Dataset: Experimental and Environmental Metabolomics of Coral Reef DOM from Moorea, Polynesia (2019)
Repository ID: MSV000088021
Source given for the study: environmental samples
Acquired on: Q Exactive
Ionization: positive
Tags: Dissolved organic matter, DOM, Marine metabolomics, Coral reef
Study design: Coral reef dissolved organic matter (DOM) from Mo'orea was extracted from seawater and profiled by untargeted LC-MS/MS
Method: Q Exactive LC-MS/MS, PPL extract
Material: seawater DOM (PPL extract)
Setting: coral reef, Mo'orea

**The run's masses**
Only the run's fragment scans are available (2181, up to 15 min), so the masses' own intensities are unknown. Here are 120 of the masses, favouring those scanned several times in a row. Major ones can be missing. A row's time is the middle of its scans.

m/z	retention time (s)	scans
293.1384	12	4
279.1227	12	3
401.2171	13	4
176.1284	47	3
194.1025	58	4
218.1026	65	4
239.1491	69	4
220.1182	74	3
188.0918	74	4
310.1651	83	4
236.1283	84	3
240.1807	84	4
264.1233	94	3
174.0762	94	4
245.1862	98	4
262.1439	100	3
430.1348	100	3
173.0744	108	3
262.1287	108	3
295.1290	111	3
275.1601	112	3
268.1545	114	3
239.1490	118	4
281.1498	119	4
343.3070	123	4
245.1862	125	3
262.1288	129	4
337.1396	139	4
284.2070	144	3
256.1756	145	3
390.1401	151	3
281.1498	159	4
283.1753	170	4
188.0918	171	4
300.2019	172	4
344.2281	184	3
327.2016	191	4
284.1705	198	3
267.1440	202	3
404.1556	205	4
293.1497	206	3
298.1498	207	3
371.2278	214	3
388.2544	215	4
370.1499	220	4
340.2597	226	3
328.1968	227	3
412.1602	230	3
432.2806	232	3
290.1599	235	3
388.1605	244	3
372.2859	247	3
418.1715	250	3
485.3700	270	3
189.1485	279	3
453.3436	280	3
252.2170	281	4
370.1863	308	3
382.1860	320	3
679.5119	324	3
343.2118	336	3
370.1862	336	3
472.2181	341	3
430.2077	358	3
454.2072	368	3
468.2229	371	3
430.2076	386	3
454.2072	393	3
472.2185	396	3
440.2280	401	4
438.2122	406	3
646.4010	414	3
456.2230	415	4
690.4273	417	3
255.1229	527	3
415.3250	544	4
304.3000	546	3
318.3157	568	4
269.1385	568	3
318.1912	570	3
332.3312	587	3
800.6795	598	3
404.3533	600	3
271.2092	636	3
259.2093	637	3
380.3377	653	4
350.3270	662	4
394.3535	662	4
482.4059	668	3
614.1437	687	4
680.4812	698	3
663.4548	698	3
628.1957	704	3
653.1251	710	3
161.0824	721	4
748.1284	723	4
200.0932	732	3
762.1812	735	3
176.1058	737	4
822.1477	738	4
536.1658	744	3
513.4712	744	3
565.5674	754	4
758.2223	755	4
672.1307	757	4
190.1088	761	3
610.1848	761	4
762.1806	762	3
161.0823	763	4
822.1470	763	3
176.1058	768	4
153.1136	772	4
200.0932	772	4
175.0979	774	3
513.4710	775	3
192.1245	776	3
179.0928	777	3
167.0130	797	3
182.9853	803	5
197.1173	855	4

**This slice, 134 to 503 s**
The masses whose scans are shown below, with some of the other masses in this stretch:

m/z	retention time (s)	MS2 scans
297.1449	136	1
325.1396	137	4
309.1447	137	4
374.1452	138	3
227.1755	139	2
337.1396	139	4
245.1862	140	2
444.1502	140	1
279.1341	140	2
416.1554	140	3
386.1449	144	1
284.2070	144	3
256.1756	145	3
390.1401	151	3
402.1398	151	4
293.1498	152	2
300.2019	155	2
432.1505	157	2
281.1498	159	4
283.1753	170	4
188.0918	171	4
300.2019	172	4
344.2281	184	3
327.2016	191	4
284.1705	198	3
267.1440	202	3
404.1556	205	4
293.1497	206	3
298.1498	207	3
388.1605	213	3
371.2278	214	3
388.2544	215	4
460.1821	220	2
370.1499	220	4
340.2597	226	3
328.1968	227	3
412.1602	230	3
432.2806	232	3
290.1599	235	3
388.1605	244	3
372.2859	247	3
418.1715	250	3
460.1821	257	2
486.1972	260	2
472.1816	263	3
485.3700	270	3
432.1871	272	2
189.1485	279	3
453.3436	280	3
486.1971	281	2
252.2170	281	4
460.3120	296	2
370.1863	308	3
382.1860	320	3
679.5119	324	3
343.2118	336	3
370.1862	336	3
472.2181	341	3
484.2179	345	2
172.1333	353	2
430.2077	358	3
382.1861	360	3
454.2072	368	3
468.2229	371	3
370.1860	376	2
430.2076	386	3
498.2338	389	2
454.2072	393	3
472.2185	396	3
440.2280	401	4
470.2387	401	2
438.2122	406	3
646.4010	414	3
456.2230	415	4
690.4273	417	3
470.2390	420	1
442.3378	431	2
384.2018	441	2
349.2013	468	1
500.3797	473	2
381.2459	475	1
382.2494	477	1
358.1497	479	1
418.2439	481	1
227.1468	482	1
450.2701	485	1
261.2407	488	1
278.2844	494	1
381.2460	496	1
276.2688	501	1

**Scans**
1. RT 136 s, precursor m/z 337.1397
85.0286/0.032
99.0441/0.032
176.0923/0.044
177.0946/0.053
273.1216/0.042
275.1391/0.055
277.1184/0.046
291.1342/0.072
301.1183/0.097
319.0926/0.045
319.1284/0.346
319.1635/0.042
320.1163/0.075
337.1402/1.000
Ion C16H21N2O6+, likely [M+H]+ of C16H20N2O6; structure open. Confidence 0.77.
Peak formulas, by exact mass: 337.1402 precursor | 319.1284 C16H19N2O5+ loss of H2O | 301.1183 C16H17N2O4+ loss of 2 H2O | 291.1342 C15H19N2O4+ loss of CH2O2 | 277.1184 C14H17N2O4+ loss of C2H4O2 | 275.1391 C15H19N2O3+ loss of CH2O3 | 273.1216 C12H19NO6+• | 176.0923 C7H14NO4+ loss of C9H7NO2 | 99.0441 C5H7O2+ | 85.0286 C4H5O2+

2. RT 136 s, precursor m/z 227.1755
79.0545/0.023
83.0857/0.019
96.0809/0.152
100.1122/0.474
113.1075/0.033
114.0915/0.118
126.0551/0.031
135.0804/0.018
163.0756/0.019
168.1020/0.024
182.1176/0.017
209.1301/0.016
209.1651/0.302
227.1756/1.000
The ion is C12H23N2O2+. Confidence 0.99.
Peak formulas, by exact mass: 227.1756 precursor | 209.1651 C12H21N2O+ loss of H2O | 168.1020 C9H14NO2+ loss of C3H9N | 126.0551 C6H8NO2+ loss of C6H15N | 114.0915 C6H12NO+ loss of C6H11NO | 113.1075 C6H13N2+ loss of C6H10O2 | 100.1122 C6H14N+ loss of C6H9NO2 | 96.0809 C6H10N+ loss of C6H13NO2 | 83.0857 C6H11+ loss of C6H12N2O2 | 79.0545 C6H7+ loss of C6H16N2O2

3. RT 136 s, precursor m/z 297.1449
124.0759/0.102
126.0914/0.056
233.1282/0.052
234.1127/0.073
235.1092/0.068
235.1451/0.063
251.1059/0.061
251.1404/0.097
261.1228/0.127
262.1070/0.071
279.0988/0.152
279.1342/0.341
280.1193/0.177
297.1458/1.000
The ion is C14H21N2O5+. Confidence 0.99.
Peak formulas, by exact mass: 297.1458 precursor | 280.1193 C14H18NO5+ loss of NH3 | 279.1342 C14H19N2O4+ loss of H2O | 262.1070 C14H16NO4+ loss of H2O + NH3 | 261.1228 C14H17N2O3+ loss of 2 H2O | 235.1451 C13H19N2O2+ loss of CH2O3 | 234.1127 C13H16NO3+ loss of CH5NO2 | 233.1282 C13H17N2O2+ loss of CH2O2 + H2O | 126.0914 C7H12NO+ loss of C7H9NO4 | 124.0759 C7H10NO+ loss of C7H11NO4

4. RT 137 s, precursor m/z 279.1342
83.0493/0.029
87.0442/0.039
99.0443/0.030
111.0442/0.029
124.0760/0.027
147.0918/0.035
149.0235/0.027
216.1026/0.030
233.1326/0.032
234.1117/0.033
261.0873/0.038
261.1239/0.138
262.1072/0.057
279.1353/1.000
The ion is C14H19N2O4+. Confidence 0.94.
Peak formulas, by exact mass: 279.1353 precursor | 262.1072 C14H16NO4+ loss of NH3 | 261.1239 C14H17N2O3+ loss of H2O | 216.1026 C13H14NO2+ loss of CH5NO2 | 149.0235 C8H5O3+ loss of C6H14N2O | 147.0918 C9H11N2+ loss of C5H8O4 | 124.0760 C7H10NO+ loss of C7H9NO3 | 111.0442 C6H7O2+ loss of C8H12N2O2 | 99.0443 C5H7O2+ loss of C9H12N2O2 | 87.0442 C4H7O2+ loss of C10H12N2O2 | 83.0493 C5H7O+ loss of C9H12N2O3

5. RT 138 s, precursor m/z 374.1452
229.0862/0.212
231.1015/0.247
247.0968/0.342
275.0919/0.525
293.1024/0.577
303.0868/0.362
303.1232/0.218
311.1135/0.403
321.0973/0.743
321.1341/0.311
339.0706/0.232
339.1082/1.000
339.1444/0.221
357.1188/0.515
Ion C16H24NO9+, likely [M+NH4]+ of C16H20O9; structure open. Confidence 0.99.
Peak formulas, by exact mass: 357.1188 C16H21O9+ loss of NH3 | 339.1082 C16H19O8+ loss of H2O + NH3 | 321.0973 C16H17O7+ loss of 2 H2O + NH3 | 311.1135 C15H19O7+ loss of CH5NO2 | 303.0868 C16H15O6+ | 293.1024 C15H17O6+ | 275.0919 C15H15O5+ | 247.0968 C14H15O4+ | 231.1015 C14H15O3+ | 229.0862 C14H13O3+

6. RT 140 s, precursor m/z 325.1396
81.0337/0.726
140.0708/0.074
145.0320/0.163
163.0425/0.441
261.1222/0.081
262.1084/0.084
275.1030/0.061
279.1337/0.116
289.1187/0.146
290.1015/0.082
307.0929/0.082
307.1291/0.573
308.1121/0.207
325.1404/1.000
The ion is C15H21N2O6+. Confidence 0.99.
Peak formulas, by exact mass: 325.1404 precursor | 308.1121 C15H18NO6+ loss of NH3 | 307.1291 C15H19N2O5+ loss of H2O | 290.1015 C15H16NO5+ loss of H2O + NH3 | 289.1187 C15H17N2O4+ loss of 2 H2O | 279.1337 C14H19N2O4+ loss of CH2O2 | 275.1030 C14H15N2O4+ | 262.1084 C14H16NO4+ loss of CH5NO2 | 140.0708 C7H10NO2+ loss of C8H11NO4 | 81.0337 C5H5O+

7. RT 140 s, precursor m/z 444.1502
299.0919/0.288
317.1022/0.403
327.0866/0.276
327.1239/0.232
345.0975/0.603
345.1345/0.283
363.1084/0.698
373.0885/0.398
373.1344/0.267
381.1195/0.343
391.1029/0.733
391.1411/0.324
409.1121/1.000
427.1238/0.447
Ion C19H26NO11+, likely [M+NH4]+ of C19H22O11; structure open. Confidence 0.98.
Peak formulas, by exact mass: 427.1238 C19H23O11+ loss of NH3 | 409.1121 C19H21O10+ loss of H2O + NH3 | 391.1029 C19H19O9+ loss of 2 H2O + NH3 | 381.1195 C18H21O9+ loss of CH5NO2 | 363.1084 C18H19O8+ | 345.0975 C18H17O7+ | 327.0866 C18H15O6+ | 317.1022 C17H17O6+ | 299.0919 C17H15O5+

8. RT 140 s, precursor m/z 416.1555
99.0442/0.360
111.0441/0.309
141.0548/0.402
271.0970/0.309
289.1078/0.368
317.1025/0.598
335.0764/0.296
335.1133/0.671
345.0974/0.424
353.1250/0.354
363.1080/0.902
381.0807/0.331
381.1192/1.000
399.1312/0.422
Ion C18H26NO10+, likely [M+NH4]+ of C18H22O10; structure open. Confidence 0.95.
Peak formulas, by exact mass: 381.1192 C18H21O9+ loss of H2O + NH3 | 363.1080 C18H19O8+ loss of 2 H2O + NH3 | 345.0974 C18H17O7+ | 335.1133 C17H19O7+ | 335.0764 C16H15O8+ | 317.1025 C17H17O6+ | 289.1078 C16H17O5+ | 271.0970 C16H15O4+ | 141.0548 C7H9O3+ | 111.0441 C6H7O2+ | 99.0442 C5H7O2+

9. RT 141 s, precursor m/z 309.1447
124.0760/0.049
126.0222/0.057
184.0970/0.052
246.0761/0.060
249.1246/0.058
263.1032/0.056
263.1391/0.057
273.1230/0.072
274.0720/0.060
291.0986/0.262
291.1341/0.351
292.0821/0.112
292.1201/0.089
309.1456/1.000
The ion is C15H21N2O5+. Confidence 0.99.
Peak formulas, by exact mass: 309.1456 precursor | 291.1341 C15H19N2O4+ loss of H2O | 273.1230 C15H17N2O3+ loss of 2 H2O | 263.1391 C14H19N2O3+ loss of CH2O2 | 263.1032 C13H15N2O4+ loss of C2H6O | 249.1246 C13H17N2O3+ loss of C2H4O2 | 246.0761 C13H12NO4+ | 184.0970 C9H14NO3+ loss of C6H7NO2 | 124.0760 C7H10NO+ loss of C8H11NO4

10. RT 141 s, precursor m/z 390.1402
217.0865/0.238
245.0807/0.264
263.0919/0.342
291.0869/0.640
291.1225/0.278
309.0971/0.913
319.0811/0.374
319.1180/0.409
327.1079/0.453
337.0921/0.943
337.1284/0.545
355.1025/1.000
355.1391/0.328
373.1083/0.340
Ion C16H24NO10+, likely [M+NH4]+ of C16H20O10; structure open. Confidence 0.99.
Peak formulas, by exact mass: 355.1025 C16H19O9+ loss of H2O + NH3 | 337.0921 C16H17O8+ loss of 2 H2O + NH3 | 327.1079 C15H19O8+ loss of CH5NO2 | 319.0811 C16H15O7+ | 309.0971 C15H17O7+ | 291.0869 C15H15O6+ | 263.0919 C14H15O5+ | 245.0807 C14H13O4+ | 217.0865 C13H13O3+

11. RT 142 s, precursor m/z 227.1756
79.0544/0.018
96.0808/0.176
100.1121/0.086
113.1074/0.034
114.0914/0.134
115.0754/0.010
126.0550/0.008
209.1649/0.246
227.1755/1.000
The ion is C12H23N2O2+. Confidence 0.99.
Peak formulas, by exact mass: 227.1755 precursor | 209.1649 C12H21N2O+ loss of H2O | 114.0914 C6H12NO+ loss of C6H11NO | 113.1074 C6H13N2+ loss of C6H10O2 | 100.1121 C6H14N+ loss of C6H9NO2 | 96.0808 C6H10N+ loss of C6H13NO2 | 79.0544 C6H7+ loss of C6H16N2O2

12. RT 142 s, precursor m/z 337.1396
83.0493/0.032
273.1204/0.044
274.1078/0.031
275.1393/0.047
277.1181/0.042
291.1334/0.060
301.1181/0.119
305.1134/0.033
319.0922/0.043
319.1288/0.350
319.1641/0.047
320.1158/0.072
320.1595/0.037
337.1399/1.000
Ion C16H21N2O6+, likely [M+H]+ of C16H20N2O6; structure open. Confidence 0.77.
Peak formulas, by exact mass: 337.1399 precursor | 319.1288 C16H19N2O5+ loss of H2O | 305.1134 C15H17N2O5+ loss of CH4O | 301.1181 C16H17N2O4+ loss of 2 H2O | 291.1334 C15H19N2O4+ loss of CH2O2 | 277.1181 C14H17N2O4+ loss of C2H4O2 | 275.1393 C15H19N2O3+ loss of CH2O3 | 274.1078 C15H16NO4+ loss of CH5NO2 | 273.1204 C12H19NO6+• | 83.0493 C5H7O+

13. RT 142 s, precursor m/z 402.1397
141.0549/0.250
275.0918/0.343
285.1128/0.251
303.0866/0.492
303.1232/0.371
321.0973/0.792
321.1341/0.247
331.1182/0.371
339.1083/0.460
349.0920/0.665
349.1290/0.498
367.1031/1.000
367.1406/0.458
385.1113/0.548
Ion C17H24NO10+, likely [M+NH4]+ of C17H20O10; structure open. Confidence 0.99.
Peak formulas, by exact mass: 367.1031 C17H19O9+ loss of H2O + NH3 | 349.0920 C17H17O8+ loss of 2 H2O + NH3 | 339.1083 C16H19O8+ loss of CH5NO2 | 321.0973 C16H17O7+ | 303.0866 C16H15O6+ | 275.0918 C15H15O5+ | 141.0549 C7H9O3+

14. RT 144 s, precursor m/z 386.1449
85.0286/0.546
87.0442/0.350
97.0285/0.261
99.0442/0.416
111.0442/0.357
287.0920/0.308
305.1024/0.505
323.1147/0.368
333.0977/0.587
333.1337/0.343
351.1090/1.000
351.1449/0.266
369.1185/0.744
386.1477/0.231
The ion is C17H24NO9+. Confidence 1.00.
Peak formulas, by exact mass: 386.1477 precursor | 369.1185 C17H21O9+ loss of NH3 | 351.1090 C17H19O8+ loss of H2O + NH3 | 333.0977 C17H17O7+ loss of 2 H2O + NH3 | 305.1024 C16H17O6+ | 287.0920 C16H15O5+ | 111.0442 C6H7O2+ | 99.0442 C5H7O2+ | 97.0285 C5H5O2+ | 87.0442 C4H7O2+ | 85.0286 C4H5O2+

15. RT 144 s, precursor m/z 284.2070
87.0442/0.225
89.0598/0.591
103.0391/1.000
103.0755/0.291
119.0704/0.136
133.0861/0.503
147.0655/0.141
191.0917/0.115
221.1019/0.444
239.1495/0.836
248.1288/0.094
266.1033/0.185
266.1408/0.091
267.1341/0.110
Ion C12H30NO6+, likely [M+NH4]+ of C12H26O6; structure open. Confidence 0.90.
Peak formulas, by exact mass: 239.1495 C10H23O6+ loss of C2H7N | 147.0655 C6H11O4+ | 133.0861 C6H13O3+ | 119.0704 C5H11O3+ | 103.0755 C5H11O2+ | 103.0391 C4H7O3+ | 89.0598 C4H9O2+ | 87.0442 C4H7O2+

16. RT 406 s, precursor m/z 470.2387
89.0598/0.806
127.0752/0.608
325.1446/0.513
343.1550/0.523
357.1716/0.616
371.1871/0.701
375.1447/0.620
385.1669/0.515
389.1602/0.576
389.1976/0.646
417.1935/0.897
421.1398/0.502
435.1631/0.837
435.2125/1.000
Ion C23H36NO9+, likely [M+NH4]+ of C23H32O9; structure open. Confidence 0.94.
Peak formulas, by exact mass: 389.1976 C22H29O6+ | 389.1602 C21H25O7+ | 375.1447 C20H23O7+ | 371.1871 C22H27O5+ | 343.1550 C20H23O5+ | 325.1446 C20H21O4+ | 127.0752 C7H11O2+ | 89.0598 C4H9O2+

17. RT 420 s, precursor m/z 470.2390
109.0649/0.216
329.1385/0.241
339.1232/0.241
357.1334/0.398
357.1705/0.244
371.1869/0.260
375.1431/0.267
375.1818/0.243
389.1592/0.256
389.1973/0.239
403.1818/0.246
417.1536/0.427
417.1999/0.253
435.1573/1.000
The ion is C23H36NO9+. Confidence 0.97.
Peak formulas, by exact mass: 417.1999 C19H31NO9+• | 389.1973 C22H29O6+ | 389.1592 C21H25O7+ | 375.1818 C21H27O6+ | 375.1431 C20H23O7+ | 371.1869 C22H27O5+ | 357.1705 C21H25O5+ | 357.1334 C20H21O6+ | 339.1232 C20H19O5+ | 109.0649 C7H9O+

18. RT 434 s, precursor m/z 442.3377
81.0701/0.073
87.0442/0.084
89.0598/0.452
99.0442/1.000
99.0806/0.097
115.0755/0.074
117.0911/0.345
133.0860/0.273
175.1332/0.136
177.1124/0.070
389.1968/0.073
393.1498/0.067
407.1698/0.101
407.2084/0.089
[M+NH4]+ of C21H44O8; a weak lead is PPG (7), CC(O)COC(C)COC(C)COC(C)COC(C)COC(C)COC(C)CO or something close to it. Confidence 0.56.
Candidates for C21H44O8 [M+NH4]+, with the chance of each: PPG (7), CC(O)COC(C)COC(C)COC(C)COC(C)COC(C)COC(C)CO (0.08) | OCCCOCCCOCCCOCCCOCCCOCCCOCCCO (0.03) | other (0.89)
Peak formulas, by exact mass: 177.1124 C8H17O4+ | 175.1332 C9H19O3+ | 133.0860 C6H13O3+ | 117.0911 C6H13O2+ | 115.0755 C6H11O2+ | 99.0806 C6H11O+ | 99.0442 C5H7O2+ | 89.0598 C4H9O2+ | 87.0442 C4H7O2+ | 81.0701 C6H9+

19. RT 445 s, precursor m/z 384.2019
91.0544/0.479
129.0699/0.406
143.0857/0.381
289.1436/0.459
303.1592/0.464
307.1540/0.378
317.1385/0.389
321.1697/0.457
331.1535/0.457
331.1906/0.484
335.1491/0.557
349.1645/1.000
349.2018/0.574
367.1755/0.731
Ion C19H30NO7+, likely [M+NH4]+ of C19H26O7; structure open. Confidence 0.90.
Peak formulas, by exact mass: 367.1755 C19H27O7+ loss of NH3 | 349.1645 C19H25O6+ loss of H2O + NH3 | 335.1491 C18H23O6+ | 331.1535 C19H23O5+ loss of 2 H2O + NH3 | 321.1697 C18H25O5+ loss of CH5NO2 | 317.1385 C18H21O5+ | 307.1540 C17H23O5+ loss of C2H7NO2 | 303.1592 C18H23O4+ | 289.1436 C17H21O4+ | 143.0857 C11H11+ | 129.0699 C10H9+ | 91.0544 C7H7+

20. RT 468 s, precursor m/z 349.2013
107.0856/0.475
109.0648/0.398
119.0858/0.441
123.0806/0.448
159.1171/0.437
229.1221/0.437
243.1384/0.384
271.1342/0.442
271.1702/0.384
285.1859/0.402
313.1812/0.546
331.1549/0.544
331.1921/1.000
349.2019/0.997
Ion C20H29O5+, likely [M+H]+ of C20H28O5; structure open. Confidence 0.85.
Peak formulas, by exact mass: 349.2019 precursor | 331.1921 C20H27O4+ loss of H2O | 313.1812 C20H25O3+ loss of 2 H2O | 285.1859 C19H25O2+ loss of CH2O2 + H2O | 271.1702 C18H23O2+ loss of C2H6O3 | 271.1342 C17H19O3+ | 243.1384 C16H19O2+ loss of C4H10O3 | 229.1221 C15H17O2+ loss of C5H12O3 | 159.1171 C12H15+ loss of C8H14O5 | 123.0806 C8H11O+ | 119.0858 C9H11+ | 109.0648 C7H9O+ | 107.0856 C8H11+

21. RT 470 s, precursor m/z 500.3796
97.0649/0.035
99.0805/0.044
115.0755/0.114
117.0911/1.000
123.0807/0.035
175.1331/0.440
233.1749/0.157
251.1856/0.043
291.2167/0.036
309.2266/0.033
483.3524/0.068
Likely PPG (8), CC(O)COC(C)COC(C)COC(C)COC(C)COC(C)COC(C)COC(C)CO (C24H50O9, [M+NH4]+). Confidence 0.74. Class: Organooxygen compounds.
Candidates for C24H50O9 [M+NH4]+, with the chance of each: PPG (8), CC(O)COC(C)COC(C)COC(C)COC(C)COC(C)COC(C)COC(C)CO (0.74) | OCCCOCCCOCCCOCCCOCCCOCCCOCCCOCCCO (0.05) | CC(O)COC(C)COC(C)COC(C)COCC(C)OCC(C)OCC(C)OCC(C)O (0.04) | other (0.17)
Peak formulas, by exact mass: 483.3524 C24H51O9+ loss of NH3 | 251.1856 C12H27O5+ | 233.1749 C12H25O4+ | 175.1331 C9H19O3+ | 117.0911 C6H13O2+ | 115.0755 C6H11O2+ | 99.0805 C6H11O+

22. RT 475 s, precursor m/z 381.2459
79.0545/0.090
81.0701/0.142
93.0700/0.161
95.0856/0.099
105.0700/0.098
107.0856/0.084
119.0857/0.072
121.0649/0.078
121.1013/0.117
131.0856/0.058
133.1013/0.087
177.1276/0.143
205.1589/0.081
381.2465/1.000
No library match. Candidate ion formulas, none certain: C22H37O3S+ 0.49. Fragments with one fitting formula: 133.1013 C10H13+, 131.0856 C10H11+, 121.1013 C9H13+, 121.0649 C8H9O+, 119.0857 C9H11+, 107.0856 C8H11+, 105.0700 C8H9+, 95.0856 C7H11+, 93.0700 C7H9+, 81.0701 C6H9+, 79.0545 C6H7+.

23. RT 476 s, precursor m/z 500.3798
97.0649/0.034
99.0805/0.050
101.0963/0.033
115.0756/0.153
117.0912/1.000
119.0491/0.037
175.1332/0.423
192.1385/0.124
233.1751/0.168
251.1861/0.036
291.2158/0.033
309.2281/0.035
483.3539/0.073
Likely PPG (8), CC(O)COC(C)COC(C)COC(C)COC(C)COC(C)COC(C)COC(C)CO (C24H50O9, [M+NH4]+). Confidence 0.74. Class: Organooxygen compounds.
Candidates for C24H50O9 [M+NH4]+, with the chance of each: PPG (8), CC(O)COC(C)COC(C)COC(C)COC(C)COC(C)COC(C)COC(C)CO (0.74) | OCCCOCCCOCCCOCCCOCCCOCCCOCCCOCCCO (0.05) | CC(O)COC(C)COC(C)COC(C)COCC(C)OCC(C)OCC(C)OCC(C)O (0.04) | other (0.17)
Peak formulas, by exact mass: 483.3539 C24H51O9+ loss of NH3 | 233.1751 C12H25O4+ | 192.1385 C12H18NO+ | 175.1332 C9H19O3+ | 117.0912 C6H13O2+ | 115.0756 C6H11O2+ | 99.0805 C6H11O+

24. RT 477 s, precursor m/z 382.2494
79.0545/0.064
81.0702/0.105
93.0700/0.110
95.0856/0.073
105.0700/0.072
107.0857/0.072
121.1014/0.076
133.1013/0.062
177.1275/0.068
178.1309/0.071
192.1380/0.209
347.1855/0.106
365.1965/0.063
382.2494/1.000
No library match. Formula: undetermined. Fragments with one fitting formula: 133.1013 C10H13+, 121.1014 C9H13+, 107.0857 C8H11+, 105.0700 C8H9+, 95.0856 C7H11+, 93.0700 C7H9+, 81.0702 C6H9+, 79.0545 C6H7+.

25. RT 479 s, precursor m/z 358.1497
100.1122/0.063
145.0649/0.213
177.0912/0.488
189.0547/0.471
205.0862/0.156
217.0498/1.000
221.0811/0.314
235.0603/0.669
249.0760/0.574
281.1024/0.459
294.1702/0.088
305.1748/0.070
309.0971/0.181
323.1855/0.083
Ion C16H24NO8+, likely [M+NH4]+ of C16H20O8; structure open. Confidence 0.98. Class: Carboxylic acids and derivatives.
Peak formulas, by exact mass: 309.0971 C15H17O7+ | 281.1024 C14H17O6+ loss of C2H7NO2 | 249.0760 C13H13O5+ | 221.0811 C12H13O4+ loss of C4H11NO4 | 205.0862 C12H13O3+ loss of C4H11NO5 | 189.0547 C11H9O3+ | 177.0912 C11H13O2+ loss of C5H11NO6 | 145.0649 C10H9O+

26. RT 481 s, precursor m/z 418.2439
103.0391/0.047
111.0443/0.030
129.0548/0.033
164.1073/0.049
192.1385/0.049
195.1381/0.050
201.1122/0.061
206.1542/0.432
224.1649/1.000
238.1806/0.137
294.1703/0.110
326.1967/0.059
Tentative composition C20H36NO8+. Confidence 0.74.
Peak formulas, by exact mass: 326.1967 C17H28NO5+ loss of C3H8O3 | 238.1806 C14H24NO2+ loss of C6H12O6 | 224.1649 C13H22NO2+ loss of C7H14O6 | 206.1542 C13H20NO+ | 201.1122 C10H17O4+ | 195.1381 C12H19O2+ | 192.1385 C12H18NO+ | 164.1073 C10H14NO+ | 103.0391 C4H7O3+

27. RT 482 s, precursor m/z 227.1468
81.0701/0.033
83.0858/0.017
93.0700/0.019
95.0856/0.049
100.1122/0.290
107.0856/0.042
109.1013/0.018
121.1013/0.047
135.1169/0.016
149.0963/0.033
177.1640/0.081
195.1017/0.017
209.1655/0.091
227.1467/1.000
The ion is C13H23OS+. This scan alone may not settle the call.

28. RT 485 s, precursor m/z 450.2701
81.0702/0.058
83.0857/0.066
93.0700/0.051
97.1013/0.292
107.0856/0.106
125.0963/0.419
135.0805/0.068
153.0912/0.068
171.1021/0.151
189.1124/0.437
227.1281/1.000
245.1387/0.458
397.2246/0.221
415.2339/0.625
Tentative composition C21H40NO9+.
Peak formulas, by exact mass: 415.2339 C21H35O8+ loss of H2O + NH3 | 245.1387 C12H21O5+ | 227.1281 C12H19O4+ | 189.1124 C9H17O4+ | 171.1021 C9H15O3+ | 153.0912 C9H13O2+ | 135.0805 C9H11O+ | 125.0963 C8H13O+ | 107.0856 C8H11+ | 97.1013 C7H13+ | 93.0700 C7H9+ | 83.0857 C6H11+ | 81.0702 C6H9+

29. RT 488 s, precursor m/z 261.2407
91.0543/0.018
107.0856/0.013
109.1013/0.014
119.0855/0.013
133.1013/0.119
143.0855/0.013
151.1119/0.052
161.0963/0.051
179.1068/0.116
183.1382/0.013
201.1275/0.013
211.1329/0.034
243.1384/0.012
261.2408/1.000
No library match. Formula: undetermined.

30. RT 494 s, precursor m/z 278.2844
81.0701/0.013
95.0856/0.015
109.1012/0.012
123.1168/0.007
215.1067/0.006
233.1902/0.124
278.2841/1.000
Tentative composition C19H36N+.

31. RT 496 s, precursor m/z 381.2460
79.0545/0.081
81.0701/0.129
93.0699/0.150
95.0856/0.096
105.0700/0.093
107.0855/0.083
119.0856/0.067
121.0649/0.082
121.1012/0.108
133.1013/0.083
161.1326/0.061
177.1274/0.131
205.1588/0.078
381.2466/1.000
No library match. Candidate ion formulas, none certain: C22H37O3S+ 0.56. Under C22H37O3S+: assigned ions: 205.1588 C14H21O+, 177.1274 C12H17O+, 161.1326 C12H17+, 133.1013 C10H13+, 121.1012 C9H13+, 121.0649 C8H9O+, 119.0856 C9H11+, 107.0855 C8H11+, 105.0700 C8H9+, 95.0856 C7H11+, 93.0699 C7H9+, 81.0701 C6H9+, 79.0545 C6H7+.

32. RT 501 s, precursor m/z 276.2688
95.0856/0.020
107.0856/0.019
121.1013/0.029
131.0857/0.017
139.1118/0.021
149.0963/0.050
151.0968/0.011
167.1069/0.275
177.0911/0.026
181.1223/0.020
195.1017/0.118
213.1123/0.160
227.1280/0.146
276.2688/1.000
Tentative composition C19H34N+. This scan alone may not settle the call.

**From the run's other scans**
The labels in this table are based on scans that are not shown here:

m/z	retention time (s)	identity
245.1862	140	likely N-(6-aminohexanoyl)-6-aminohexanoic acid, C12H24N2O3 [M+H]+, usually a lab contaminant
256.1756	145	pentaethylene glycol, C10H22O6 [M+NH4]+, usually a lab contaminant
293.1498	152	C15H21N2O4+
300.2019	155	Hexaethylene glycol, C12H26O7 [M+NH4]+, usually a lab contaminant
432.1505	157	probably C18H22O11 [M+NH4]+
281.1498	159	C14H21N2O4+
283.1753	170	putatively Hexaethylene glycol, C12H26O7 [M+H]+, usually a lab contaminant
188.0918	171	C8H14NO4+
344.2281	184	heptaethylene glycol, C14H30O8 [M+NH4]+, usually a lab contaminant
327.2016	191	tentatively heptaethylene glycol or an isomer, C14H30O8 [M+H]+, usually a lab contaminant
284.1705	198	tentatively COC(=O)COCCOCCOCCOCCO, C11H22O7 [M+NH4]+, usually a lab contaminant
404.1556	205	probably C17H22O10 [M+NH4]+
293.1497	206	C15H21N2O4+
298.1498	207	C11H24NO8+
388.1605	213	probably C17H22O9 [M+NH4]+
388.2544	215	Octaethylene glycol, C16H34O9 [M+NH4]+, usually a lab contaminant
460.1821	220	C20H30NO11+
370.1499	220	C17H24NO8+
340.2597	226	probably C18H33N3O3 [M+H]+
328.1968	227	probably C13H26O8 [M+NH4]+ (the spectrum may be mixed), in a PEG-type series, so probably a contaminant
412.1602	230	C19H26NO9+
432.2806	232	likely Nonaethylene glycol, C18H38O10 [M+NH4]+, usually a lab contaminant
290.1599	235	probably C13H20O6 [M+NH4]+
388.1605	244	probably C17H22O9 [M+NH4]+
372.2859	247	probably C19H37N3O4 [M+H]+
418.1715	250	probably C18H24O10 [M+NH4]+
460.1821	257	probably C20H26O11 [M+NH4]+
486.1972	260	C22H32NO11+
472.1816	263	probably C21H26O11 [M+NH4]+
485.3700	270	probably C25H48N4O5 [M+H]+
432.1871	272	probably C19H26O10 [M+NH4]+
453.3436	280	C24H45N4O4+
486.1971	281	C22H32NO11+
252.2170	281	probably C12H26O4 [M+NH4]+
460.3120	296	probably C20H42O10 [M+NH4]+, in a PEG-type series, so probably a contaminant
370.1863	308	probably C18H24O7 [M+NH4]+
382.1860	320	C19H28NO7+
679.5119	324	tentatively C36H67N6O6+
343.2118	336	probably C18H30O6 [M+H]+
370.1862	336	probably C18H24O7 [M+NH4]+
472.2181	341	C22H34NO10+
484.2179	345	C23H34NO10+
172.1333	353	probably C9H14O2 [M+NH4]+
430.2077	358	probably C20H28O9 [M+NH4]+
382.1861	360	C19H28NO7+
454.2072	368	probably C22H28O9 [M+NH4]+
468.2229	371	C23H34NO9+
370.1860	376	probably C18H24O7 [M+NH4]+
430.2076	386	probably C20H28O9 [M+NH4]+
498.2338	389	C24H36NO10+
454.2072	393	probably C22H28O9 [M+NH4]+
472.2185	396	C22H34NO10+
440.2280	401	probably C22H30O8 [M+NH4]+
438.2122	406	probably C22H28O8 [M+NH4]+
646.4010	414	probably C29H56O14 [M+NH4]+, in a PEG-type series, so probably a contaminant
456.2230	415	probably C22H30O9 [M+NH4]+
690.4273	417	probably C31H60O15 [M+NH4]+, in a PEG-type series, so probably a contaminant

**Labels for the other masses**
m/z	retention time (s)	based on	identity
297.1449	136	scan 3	C14H21N2O5+
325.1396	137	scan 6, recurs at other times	C15H21N2O6+ (perhaps background, or a peak's tail)
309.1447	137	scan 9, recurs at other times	C15H21N2O5+ (perhaps background, or a peak's tail)
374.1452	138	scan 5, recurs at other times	probably C16H20O9 [M+NH4]+ (perhaps background, or a peak's tail)
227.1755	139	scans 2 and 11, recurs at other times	C12H23N2O2+ (perhaps background, or a peak's tail)
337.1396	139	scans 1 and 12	probably C16H20N2O6 [M+H]+
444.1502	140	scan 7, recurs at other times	probably C19H22O11 [M+NH4]+ (perhaps background, or a peak's tail)
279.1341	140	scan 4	C14H19N2O4+
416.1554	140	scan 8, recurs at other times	probably C18H22O10 [M+NH4]+ (perhaps background, or a peak's tail)
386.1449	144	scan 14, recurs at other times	C17H24NO9+ (perhaps background, or a peak's tail)
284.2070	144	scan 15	probably C12H26O6 [M+NH4]+
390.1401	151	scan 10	probably C16H20O10 [M+NH4]+
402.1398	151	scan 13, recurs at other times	probably C17H20O10 [M+NH4]+ (perhaps background, or a peak's tail)
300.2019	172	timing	probably [M+NH4]+ of the molecule that gives 283.1753 (putatively Hexaethylene glycol), usually a lab contaminant
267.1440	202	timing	probably [M+H]+ of the molecule that gives 284.1705 (tentatively COC(=O)COCCOCCOCCOCCO), usually a lab contaminant
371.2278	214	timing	probably [M+H]+ of the molecule that gives 388.2544 (Octaethylene glycol), usually a lab contaminant
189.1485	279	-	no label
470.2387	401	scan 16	probably C23H32O9 [M+NH4]+
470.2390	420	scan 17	C23H36NO9+
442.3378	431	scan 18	tentatively PPG (7) or an isomer, C21H44O8 [M+NH4]+, usually a lab contaminant
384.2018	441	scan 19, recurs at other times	probably C19H26O7 [M+NH4]+ (perhaps background, or a peak's tail)
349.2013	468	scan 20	probably C20H28O5 [M+H]+
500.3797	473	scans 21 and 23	likely PPG (8), C24H50O9 [M+NH4]+, usually a lab contaminant
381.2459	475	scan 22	no label
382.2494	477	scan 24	no label
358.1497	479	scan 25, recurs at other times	probably C16H20O8 [M+NH4]+ (perhaps background, or a peak's tail)
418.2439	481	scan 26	tentatively C20H36NO8+
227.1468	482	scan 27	probably C13H23OS+
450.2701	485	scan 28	tentatively C21H40NO9+
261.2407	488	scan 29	no label
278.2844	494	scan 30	tentatively C19H36N+
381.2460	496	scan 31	no label
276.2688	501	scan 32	tentatively C19H34N+

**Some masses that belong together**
- At 170 s, 2 masses probably come from one molecule, putatively Hexaethylene glycol (C12H26O7), usually a lab contaminant: 283.1753 [M+H]+ and 300.2019 [M+NH4]+.
- At 198 s, 2 masses probably come from one molecule, tentatively COC(=O)COCCOCCOCCOCCO (C11H22O7), usually a lab contaminant: 284.1705 [M+NH4]+ and 267.1440 [M+H]+.
- At 215 s, 2 masses probably come from one molecule, Octaethylene glycol (C16H34O9), usually a lab contaminant: 388.2544 [M+NH4]+ and 371.2278 [M+H]+.